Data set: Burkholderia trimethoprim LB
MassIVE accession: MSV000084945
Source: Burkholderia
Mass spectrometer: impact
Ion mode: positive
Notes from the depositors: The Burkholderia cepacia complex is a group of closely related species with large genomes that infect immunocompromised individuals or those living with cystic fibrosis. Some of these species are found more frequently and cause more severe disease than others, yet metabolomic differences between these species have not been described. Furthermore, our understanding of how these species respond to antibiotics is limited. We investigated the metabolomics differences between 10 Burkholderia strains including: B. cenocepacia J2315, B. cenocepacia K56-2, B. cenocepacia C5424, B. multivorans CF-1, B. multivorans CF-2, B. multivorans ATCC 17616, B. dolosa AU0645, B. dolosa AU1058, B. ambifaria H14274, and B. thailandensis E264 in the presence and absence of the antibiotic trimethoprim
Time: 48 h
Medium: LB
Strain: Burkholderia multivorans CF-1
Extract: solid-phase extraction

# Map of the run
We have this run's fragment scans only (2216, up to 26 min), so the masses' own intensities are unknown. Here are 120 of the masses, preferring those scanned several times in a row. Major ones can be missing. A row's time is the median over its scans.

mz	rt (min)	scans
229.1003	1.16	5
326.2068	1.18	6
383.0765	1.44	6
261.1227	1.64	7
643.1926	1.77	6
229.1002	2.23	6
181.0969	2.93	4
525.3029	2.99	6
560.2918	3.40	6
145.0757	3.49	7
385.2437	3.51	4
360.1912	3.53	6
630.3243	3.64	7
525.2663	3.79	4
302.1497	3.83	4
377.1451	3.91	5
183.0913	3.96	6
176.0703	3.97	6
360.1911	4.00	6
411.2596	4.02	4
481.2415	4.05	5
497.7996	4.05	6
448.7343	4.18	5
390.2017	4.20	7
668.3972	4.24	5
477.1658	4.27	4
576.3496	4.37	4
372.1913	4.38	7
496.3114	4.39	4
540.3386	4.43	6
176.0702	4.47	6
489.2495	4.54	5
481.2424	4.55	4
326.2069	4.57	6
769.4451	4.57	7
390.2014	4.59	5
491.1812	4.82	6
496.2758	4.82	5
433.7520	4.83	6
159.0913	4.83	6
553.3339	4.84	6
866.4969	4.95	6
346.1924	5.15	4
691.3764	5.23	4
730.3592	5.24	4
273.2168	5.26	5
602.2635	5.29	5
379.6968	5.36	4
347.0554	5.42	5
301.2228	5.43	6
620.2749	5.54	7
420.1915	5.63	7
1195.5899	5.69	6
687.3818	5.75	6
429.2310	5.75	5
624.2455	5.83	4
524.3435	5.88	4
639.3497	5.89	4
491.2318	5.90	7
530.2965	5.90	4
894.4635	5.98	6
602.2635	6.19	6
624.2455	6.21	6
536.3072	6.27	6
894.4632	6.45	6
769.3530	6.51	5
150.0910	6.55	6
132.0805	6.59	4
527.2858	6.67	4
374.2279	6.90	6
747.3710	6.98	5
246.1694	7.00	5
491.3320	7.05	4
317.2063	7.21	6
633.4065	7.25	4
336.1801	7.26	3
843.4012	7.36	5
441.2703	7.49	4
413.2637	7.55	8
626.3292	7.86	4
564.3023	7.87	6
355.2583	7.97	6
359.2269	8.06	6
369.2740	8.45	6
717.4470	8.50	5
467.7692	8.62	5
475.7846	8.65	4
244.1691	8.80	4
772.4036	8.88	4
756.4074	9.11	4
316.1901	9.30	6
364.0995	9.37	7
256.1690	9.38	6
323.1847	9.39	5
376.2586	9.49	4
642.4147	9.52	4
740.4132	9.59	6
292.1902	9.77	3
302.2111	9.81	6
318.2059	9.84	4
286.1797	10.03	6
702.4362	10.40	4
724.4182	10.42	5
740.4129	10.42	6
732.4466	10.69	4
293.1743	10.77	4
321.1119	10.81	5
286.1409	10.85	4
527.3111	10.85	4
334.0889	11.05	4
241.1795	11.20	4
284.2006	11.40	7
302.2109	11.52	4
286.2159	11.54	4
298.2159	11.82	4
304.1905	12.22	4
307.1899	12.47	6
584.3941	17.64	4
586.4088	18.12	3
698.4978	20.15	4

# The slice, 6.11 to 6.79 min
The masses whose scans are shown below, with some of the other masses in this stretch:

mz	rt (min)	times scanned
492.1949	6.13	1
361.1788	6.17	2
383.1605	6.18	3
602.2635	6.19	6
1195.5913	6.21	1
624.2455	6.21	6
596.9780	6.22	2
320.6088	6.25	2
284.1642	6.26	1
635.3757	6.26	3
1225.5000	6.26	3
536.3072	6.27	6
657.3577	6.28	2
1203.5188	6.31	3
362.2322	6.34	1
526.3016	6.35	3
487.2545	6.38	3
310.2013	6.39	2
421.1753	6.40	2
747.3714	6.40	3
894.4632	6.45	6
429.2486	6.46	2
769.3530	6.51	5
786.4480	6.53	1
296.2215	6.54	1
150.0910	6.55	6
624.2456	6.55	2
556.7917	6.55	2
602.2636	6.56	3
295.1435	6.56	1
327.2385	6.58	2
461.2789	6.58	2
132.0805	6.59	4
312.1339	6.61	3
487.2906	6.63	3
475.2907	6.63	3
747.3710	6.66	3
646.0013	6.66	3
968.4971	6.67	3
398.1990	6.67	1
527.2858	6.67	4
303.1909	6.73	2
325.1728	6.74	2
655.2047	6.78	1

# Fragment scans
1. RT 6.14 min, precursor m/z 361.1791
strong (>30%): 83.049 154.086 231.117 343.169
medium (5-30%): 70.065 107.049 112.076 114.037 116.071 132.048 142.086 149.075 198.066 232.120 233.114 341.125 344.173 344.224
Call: Likely formula C16H28N2O5S ([M+H]+, ion C16H29N2O5S+). (p = 0.95). Likely class: Fatty Acyls.
Annotated peaks: 343.169 C16H27N2O4S+ (H2O lost) | 231.117 C10H19N2O2S+ | 154.086 C8H12NO2+ | 149.075 C5H13N2OS+ | 142.086 C7H12NO2+ | 132.048 C5H10NOS+ | 116.071 C5H10NO2+ | 114.037 C5H8NS+ | 112.076 C6H10NO+ | 107.049 C7H7O+ | 83.049 C5H7O+ | 70.065 C4H8N+

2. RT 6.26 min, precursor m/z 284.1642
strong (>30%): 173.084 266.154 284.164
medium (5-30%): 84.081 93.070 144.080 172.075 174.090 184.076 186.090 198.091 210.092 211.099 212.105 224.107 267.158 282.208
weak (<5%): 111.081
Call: Likely formula C18H21NO2 ([M+H]+, ion C18H22NO2+). (p = 0.87). Likely class: Quinolines and derivatives.
Annotated peaks: 284.164 C18H22NO2+ precursor | 266.154 C18H20NO+ (H2O lost) | 224.107 C15H14NO+ (C3H8O lost) | 211.099 C14H13NO+• | 210.092 C14H12NO+ (C4H10O lost) | 198.091 C13H12NO+ (C5H10O lost) | 184.076 C12H10NO+ | 174.090 C11H12NO+ | 173.084 C11H11NO+• | 172.075 C11H10NO+ | 144.080 C10H10N+ | 111.081 C7H11O+ | 93.070 C7H9+ | 84.081 C5H10N+

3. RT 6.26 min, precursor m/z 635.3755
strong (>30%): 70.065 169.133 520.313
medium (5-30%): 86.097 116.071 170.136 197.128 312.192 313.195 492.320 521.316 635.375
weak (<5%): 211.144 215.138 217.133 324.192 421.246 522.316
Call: Likely formula C31H50N6O8 ([M+H]+, ion C31H51N6O8+). (p = 1.00). Likely class: Polypeptides.
Annotated peaks: 635.375 C31H51N6O8+ precursor | 520.313 C26H42N5O6+ | 312.192 C15H26N3O4+ | 217.133 C13H17N2O+ | 215.138 C10H19N2O3+ | 211.144 C11H19N2O2+ | 197.128 C10H17N2O2+ | 169.133 C9H17N2O+ | 116.071 C5H10NO2+ | 86.097 C5H12N+ | 70.065 C4H8N+

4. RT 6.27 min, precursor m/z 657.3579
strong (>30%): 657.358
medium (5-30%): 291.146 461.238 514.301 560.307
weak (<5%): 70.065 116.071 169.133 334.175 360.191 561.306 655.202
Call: Elutes with scan 3, and the two masses fit one molecule, C31H50N6O8, as [M+H]+ there and [M+Na]+ here. So this ion is probably C31H50N6NaO8+.
Annotated peaks: 657.358 C31H50N6NaO8+ precursor | 360.191 C19H26N3O4+ | 334.175 C17H24N3O4+ | 291.146 C17H20N2NaO+ | 169.133 C9H17N2O+ | 116.071 C5H10NO2+ | 70.065 C4H8N+

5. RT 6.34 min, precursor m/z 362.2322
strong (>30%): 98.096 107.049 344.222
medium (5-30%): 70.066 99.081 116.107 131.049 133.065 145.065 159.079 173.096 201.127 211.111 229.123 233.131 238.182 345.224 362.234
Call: Likely formula C21H31NO4 ([M+H]+, ion C21H32NO4+). (p = 0.70).
Annotated peaks: 362.234 C21H32NO4+ precursor | 344.222 C21H30NO3+ (H2O lost) | 229.123 C15H17O2+ | 201.127 C14H17O+ | 173.096 C12H13O+ | 159.079 C11H11O+ | 145.065 C10H9O+ | 133.065 C9H9O+ | 131.049 C9H7O+ | 116.107 C6H14NO+ | 107.049 C7H7O+ | 99.081 C6H11O+ | 98.096 C6H12N+ | 70.066 C4H8N+

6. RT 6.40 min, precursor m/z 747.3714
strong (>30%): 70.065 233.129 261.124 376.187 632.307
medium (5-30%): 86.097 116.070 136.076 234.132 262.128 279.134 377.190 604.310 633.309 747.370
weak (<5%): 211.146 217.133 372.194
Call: Likely formula C39H50N6O9 ([M+H]+, ion C39H51N6O9+). (p = 0.99). Likely class: Polypeptides.
Annotated peaks: 747.370 C39H51N6O9+ precursor | 632.307 C34H42N5O7+ | 376.187 C19H26N3O5+ | 279.134 C14H19N2O4+ | 261.124 C14H17N2O3+ | 233.129 C13H17N2O2+ | 217.133 C13H17N2O+ | 136.076 C8H10NO+ | 116.070 C5H10NO2+ | 86.097 C5H12N+ | 70.065 C4H8N+
Ranked candidates for C39H50N6O9 [M+H]+: CC(C)CC(NC(=O)C(Cc1ccccc1)NC(=O)C1CCC(=O)N1)C(=O)N1CCCC1C(=O)NC(Cc1ccc(O)cc1)C(=O)N1CCCC1C(=O)O (in silico), p=0.16 | not listed, p=0.84

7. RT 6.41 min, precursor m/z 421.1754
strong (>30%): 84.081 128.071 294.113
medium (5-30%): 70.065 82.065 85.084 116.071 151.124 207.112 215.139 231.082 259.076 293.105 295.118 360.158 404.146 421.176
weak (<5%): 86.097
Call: Level 4: C24H24N2O5 | [M+H]+.
Annotated peaks: 421.176 C24H25N2O5+ precursor | 360.158 C23H22NO3+ (CH3NO2 lost) | 294.113 C18H16NO3+ | 259.076 C18H11O2+ | 207.112 C11H15N2O2+ | 151.124 C9H15N2+ | 128.071 C6H10NO2+ | 116.071 C5H10NO2+ | 86.097 C5H12N+ | 84.081 C5H10N+ | 82.065 C5H8N+ | 70.065 C4H8N+

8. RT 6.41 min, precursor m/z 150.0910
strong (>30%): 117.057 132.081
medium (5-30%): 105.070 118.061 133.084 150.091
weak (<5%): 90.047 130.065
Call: Likely formula C9H11NO ([M+H]+, ion C9H12NO+). (p = 1.00).
Annotated peaks: 150.091 C9H12NO+ precursor | 132.081 C9H10N+ (H2O lost) | 117.057 C8H7N+• | 105.070 C8H9+ (CH3NO lost)
Ranked candidates for C9H11NO [M+H]+: Cathinone, CC(N)C(=O)c1ccccc1, p=0.37 | 2-amino-1-(4-methylphenyl)ethanone, Cc1ccc(C(=O)CN)cc1, p=0.05 | 2-(methylamino)-1-phenylethanone, CNCC(=O)c1ccccc1, p=0.04 | not listed, p=0.54

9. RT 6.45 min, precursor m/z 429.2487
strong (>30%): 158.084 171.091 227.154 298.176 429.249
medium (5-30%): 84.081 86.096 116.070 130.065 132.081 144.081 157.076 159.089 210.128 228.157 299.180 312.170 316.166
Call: Likely formula C23H32N4O4 ([M+H]+, ion C23H33N4O4+). (p = 0.84).
Annotated peaks: 429.249 C23H33N4O4+ precursor | 316.166 C17H22N3O3+ | 312.170 C18H22N3O2+ | 298.176 C14H24N3O4+ | 227.154 C15H19N2+ | 210.128 C15H16N+ | 171.091 C11H11N2+ | 158.084 C10H10N2+• | 157.076 C10H9N2+ | 144.081 C10H10N+ | 132.081 C9H10N+ | 130.065 C9H8N+ | 116.070 C5H10NO2+ | 86.096 C5H12N+ | 84.081 C5H10N+

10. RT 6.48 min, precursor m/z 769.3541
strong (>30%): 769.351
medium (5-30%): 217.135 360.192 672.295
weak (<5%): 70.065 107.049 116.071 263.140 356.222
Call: Likely formula C39H50N6O9 ([M+Na]+, ion C39H50N6NaO9+). This ion alone may not settle the call. (p = 0.74).
Annotated peaks: 769.351 C39H50N6NaO9+ precursor | 356.222 C22H30NO3+ | 263.140 C17H20NaO+ | 116.071 C5H10NO2+ | 107.049 C7H7O+ | 70.065 C4H8N+

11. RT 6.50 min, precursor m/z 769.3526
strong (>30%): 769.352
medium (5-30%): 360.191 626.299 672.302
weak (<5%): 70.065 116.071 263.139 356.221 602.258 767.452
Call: Likely formula C39H50N6O9 ([M+Na]+, ion C39H50N6NaO9+). This ion alone may not settle the call. (p = 0.83).
Annotated peaks: 769.352 C39H50N6NaO9+ precursor | 360.191 C19H26N3O4+ | 356.221 C22H30NO3+ | 263.139 C14H19N2O3+ | 116.071 C5H10NO2+ | 70.065 C4H8N+

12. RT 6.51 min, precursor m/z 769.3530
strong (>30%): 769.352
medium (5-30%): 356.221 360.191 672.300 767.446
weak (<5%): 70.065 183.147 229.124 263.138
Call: Likely formula C39H50N6O9 ([M+Na]+, ion C39H50N6NaO9+). This ion alone may not settle the call. (p = 0.85).
Annotated peaks: 769.352 C39H50N6NaO9+ precursor | 672.300 C34H43N5NaO8+ (C5H7NO lost) | 360.191 C19H26N3O4+ | 356.221 C22H30NO3+ | 263.138 C12H17N5O2+• | 183.147 C8H20N2NaO+ | 70.065 C4H8N+

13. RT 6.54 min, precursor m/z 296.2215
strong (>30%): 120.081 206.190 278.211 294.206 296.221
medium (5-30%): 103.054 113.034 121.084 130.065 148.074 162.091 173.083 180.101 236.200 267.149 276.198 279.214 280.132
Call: Likely formula C17H29NO3 ([M+H]+, ion C17H30NO3+). (p = 0.84).
Annotated peaks: 296.221 C17H30NO3+ precursor | 278.211 C17H28NO2+ (H2O lost) | 236.200 C15H26NO+ (C2H4O2 lost) | 206.190 C14H24N+ (C3H6O3 lost) | 180.101 C10H14NO2+ | 162.091 C10H12NO+ | 130.065 C9H8N+ | 120.081 C8H10N+ | 103.054 C8H7+

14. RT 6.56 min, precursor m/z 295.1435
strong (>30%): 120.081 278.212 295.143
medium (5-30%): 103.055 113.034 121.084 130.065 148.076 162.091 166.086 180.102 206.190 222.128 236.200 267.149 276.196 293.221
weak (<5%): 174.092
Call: Likely formula C18H18N2O2 ([M+H]+, ion C18H19N2O2+). (p = 0.80).
Annotated peaks: 295.143 C18H19N2O2+ precursor | 267.149 C17H19N2O+ (CO lost) | 222.128 C16H16N+ (C2H3NO2 lost) | 180.102 C10H14NO2+ | 174.092 C11H12NO+ | 166.086 C9H12NO2+ | 162.091 C10H12NO+ | 148.076 C9H10NO+ | 130.065 C9H8N+ | 120.081 C8H10N+ | 113.034 C4H5N2O2+ | 103.055 C8H7+

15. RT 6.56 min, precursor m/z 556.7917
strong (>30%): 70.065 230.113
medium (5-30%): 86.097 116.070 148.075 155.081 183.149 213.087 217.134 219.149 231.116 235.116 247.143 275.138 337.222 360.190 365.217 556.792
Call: Small ions: 155.081 C7H11N2O2+, 116.070 C5H10NO2+, 70.065 C4H8N+. Formula: undetermined. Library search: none.

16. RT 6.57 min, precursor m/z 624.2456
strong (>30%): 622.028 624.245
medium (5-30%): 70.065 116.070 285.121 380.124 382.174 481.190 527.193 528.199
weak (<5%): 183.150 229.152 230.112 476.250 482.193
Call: Likely formula C29H39N5O7S ([M+Na]+, ion C29H39N5NaO7S+). (p = 0.95).
Annotated peaks: 624.245 C29H39N5NaO7S+ precursor | 527.193 C24H32N4NaO6S+ (C5H7NO lost) | 481.190 C25H29N4O4S+ | 285.121 C14H18N2NaO3+ | 229.152 C9H22N2NaO3+ | 183.150 C10H19N2O+ | 116.070 C5H10NO2+ | 70.065 C4H8N+

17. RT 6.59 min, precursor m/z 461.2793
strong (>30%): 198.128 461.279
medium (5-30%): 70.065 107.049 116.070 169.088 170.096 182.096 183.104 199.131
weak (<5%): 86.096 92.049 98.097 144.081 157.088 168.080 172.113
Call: Small ions: 170.096 C12H12N+, 116.070 C5H10NO2+, 107.049 C7H7O+, 70.065 C4H8N+. Formula: undetermined. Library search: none.

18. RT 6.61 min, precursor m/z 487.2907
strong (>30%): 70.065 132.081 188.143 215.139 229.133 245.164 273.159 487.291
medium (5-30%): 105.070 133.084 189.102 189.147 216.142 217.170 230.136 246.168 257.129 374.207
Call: Likely formula C26H38N4O5 ([M+H]+, ion C26H39N4O5+). (p = 0.76).
Annotated peaks: 487.291 C26H39N4O5+ precursor | 374.207 C20H28N3O4+ | 273.159 C16H21N2O2+ | 257.129 C15H17N2O2+ | 245.164 C15H21N2O+ | 229.133 C14H17N2O+ | 217.170 C14H21N2+ | 215.139 C10H19N2O3+ | 189.102 C11H13N2O+ | 188.143 C13H18N+ | 132.081 C9H10N+ | 105.070 C8H9+ | 70.065 C4H8N+

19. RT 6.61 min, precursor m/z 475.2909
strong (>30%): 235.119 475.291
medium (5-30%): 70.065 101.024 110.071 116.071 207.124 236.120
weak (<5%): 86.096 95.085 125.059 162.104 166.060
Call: Small ions: 116.071 C5H10NO2+, 110.071 C5H8N3+, 70.065 C4H8N+. Formula: undetermined. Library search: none.

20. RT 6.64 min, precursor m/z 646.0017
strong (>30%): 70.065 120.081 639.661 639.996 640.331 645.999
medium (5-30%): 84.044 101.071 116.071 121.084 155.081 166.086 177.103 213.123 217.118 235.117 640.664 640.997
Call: Small ions: 155.081 C7H11N2O2+, 120.081 C8H10N+, 116.071 C5H10NO2+, 101.071 C4H9N2O+, 84.044 C4H6NO+, 70.065 C4H8N+. Formula: undetermined. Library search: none.

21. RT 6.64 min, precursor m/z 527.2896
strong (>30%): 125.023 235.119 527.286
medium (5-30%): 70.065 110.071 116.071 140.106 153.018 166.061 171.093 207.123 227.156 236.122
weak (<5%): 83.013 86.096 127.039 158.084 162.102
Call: Small ions: 125.023 C6H5O3+, 116.071 C5H10NO2+, 110.071 C5H8N3+, 70.065 C4H8N+. Formula: undetermined. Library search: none.

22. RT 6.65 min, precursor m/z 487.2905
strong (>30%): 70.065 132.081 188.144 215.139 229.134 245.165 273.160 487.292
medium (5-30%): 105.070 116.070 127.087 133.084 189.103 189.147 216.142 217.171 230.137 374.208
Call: Likely formula C26H38N4O5 ([M+H]+, ion C26H39N4O5+). (p = 0.76).
Annotated peaks: 487.292 C26H39N4O5+ precursor | 374.208 C20H28N3O4+ | 273.160 C16H21N2O2+ | 245.165 C15H21N2O+ | 229.134 C14H17N2O+ | 217.171 C14H21N2+ | 215.139 C10H19N2O3+ | 189.103 C11H13N2O+ | 188.144 C13H18N+ | 132.081 C9H10N+ | 127.087 C6H11N2O+ | 116.070 C5H10NO2+ | 105.070 C8H9+ | 70.065 C4H8N+

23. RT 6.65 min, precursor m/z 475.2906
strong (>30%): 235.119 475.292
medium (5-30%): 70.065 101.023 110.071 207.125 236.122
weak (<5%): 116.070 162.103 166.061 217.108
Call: Small ions: 110.071 C5H8N3+, 101.023 C4H5O3+, 70.065 C4H8N+. Formula: undetermined. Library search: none.

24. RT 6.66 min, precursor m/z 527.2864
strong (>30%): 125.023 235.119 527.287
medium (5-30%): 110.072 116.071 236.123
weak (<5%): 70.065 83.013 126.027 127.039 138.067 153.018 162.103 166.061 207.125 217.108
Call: Small ions: 125.023 C6H5O3+, 110.072 C5H8N3+. Formula: undetermined. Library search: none.

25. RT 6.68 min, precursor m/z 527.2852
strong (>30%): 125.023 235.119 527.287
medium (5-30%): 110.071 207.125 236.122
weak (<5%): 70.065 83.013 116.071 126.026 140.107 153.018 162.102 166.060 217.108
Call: Small ions: 125.023 C6H5O3+, 110.071 C5H8N3+. Formula: undetermined. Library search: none.

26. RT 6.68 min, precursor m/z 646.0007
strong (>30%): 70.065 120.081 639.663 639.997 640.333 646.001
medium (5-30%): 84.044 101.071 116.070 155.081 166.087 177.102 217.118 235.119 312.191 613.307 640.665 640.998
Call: Small ions: 155.081 C7H11N2O2+, 120.081 C8H10N+, 116.070 C5H10NO2+, 101.071 C4H9N2O+, 84.044 C4H6NO+, 70.065 C4H8N+. Formula: undetermined. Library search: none.

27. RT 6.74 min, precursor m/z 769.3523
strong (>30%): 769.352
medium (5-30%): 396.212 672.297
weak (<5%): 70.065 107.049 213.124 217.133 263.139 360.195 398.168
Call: Likely formula C39H50N6O9 ([M+Na]+, ion C39H50N6NaO9+). (p = 0.85). Likely class: Polypeptides. This ion alone may not settle the call.
Annotated peaks: 769.352 C39H50N6NaO9+ precursor | 396.212 C19H30N3O6+ | 360.195 C24H26NO2+ | 263.139 C14H19N2O3+ | 217.133 C13H17N2O+ | 213.124 C13H18NaO+ | 107.049 C7H7O+ | 70.065 C4H8N+

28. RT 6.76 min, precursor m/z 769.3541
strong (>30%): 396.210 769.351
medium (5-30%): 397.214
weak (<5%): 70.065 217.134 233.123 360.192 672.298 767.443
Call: Tentative composition C39H50N6NaO9+. This ion alone may not settle the call. (p = 0.53).
Annotated peaks: 769.351 C39H50N6NaO9+ precursor | 672.298 C34H43N5NaO8+ (C5H7NO lost) | 396.210 C17H31N3NaO6+

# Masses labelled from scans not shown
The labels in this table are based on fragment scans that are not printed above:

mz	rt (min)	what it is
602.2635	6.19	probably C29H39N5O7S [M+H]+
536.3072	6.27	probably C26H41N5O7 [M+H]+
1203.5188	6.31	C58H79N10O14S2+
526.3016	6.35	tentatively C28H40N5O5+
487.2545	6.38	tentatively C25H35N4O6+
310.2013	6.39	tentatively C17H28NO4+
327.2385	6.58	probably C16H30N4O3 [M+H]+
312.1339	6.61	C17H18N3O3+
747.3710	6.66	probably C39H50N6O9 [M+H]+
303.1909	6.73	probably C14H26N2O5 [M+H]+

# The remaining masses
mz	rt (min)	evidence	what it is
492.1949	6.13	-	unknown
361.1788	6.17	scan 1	probably C16H28N2O5S [M+H]+
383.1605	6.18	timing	probably [M+Na]+ of the molecule that gives 361.1788 (C16H28N2O5S)
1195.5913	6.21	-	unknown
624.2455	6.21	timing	probably [M+Na]+ of the molecule that gives 602.2635 (C29H39N5O7S)
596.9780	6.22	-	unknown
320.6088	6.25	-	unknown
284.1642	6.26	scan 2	probably C18H21NO2 [M+H]+
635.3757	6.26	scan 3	probably C31H50N6O8 [M+H]+
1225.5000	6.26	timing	probably [2M+Na]+ of the molecule that gives 602.2635 (C29H39N5O7S)
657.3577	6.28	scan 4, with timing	probably [M+Na]+ of the molecule that gives 635.3757 (C31H50N6O8)
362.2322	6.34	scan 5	probably C21H31NO4 [M+H]+
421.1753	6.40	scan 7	probably C24H24N2O5 [M+H]+
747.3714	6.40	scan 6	probably C39H50N6O9 [M+H]+
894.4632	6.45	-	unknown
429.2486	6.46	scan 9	probably C23H32N4O4 [M+H]+
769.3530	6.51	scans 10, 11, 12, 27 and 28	probably C39H50N6O9 [M+Na]+
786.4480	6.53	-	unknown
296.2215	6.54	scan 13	probably C17H29NO3 [M+H]+
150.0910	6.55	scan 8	probably C9H11NO [M+H]+
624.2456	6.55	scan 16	probably C29H39N5O7S [M+Na]+
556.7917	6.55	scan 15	unknown
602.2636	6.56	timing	probably [M+H]+ of the molecule that gives 624.2456 (C29H39N5O7S)
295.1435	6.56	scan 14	probably C18H18N2O2 [M+H]+
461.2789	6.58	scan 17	unknown
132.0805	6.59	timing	probably [M+H-H2O]+ of the molecule that gives 150.0910 (C9H11NO)
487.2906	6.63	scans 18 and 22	probably C26H38N4O5 [M+H]+
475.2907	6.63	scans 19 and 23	unknown
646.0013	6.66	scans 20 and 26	unknown
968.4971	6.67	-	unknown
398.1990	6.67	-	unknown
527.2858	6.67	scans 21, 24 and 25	unknown
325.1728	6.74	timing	probably [M+Na]+ of the molecule that gives 303.1909 (C14H26N2O5)
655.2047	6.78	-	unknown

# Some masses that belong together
- At 6.17 min, 2 masses probably come from one molecule, C16H28N2O5S: 361.1788 [M+H]+ and 383.1605 [M+Na]+.
- At 6.19 min, 3 masses probably come from one molecule, C29H39N5O7S: 602.2635 [M+H]+, 624.2455 [M+Na]+ and 1225.5000 [2M+Na]+.
- At 6.26 min, 2 masses probably come from one molecule, C31H50N6O8: 635.3757 [M+H]+ and 657.3577 [M+Na]+.
- At 6.55 min, 2 masses probably come from one molecule, C9H11NO: 150.0910 [M+H]+ and 132.0805 [M+H-H2O]+.
- At 6.55 min, 2 masses probably come from one molecule, C29H39N5O7S: 624.2456 [M+Na]+ and 602.2636 [M+H]+.
- At 6.73 min, 2 masses probably come from one molecule, C14H26N2O5: 303.1909 [M+H]+ and 325.1728 [M+Na]+.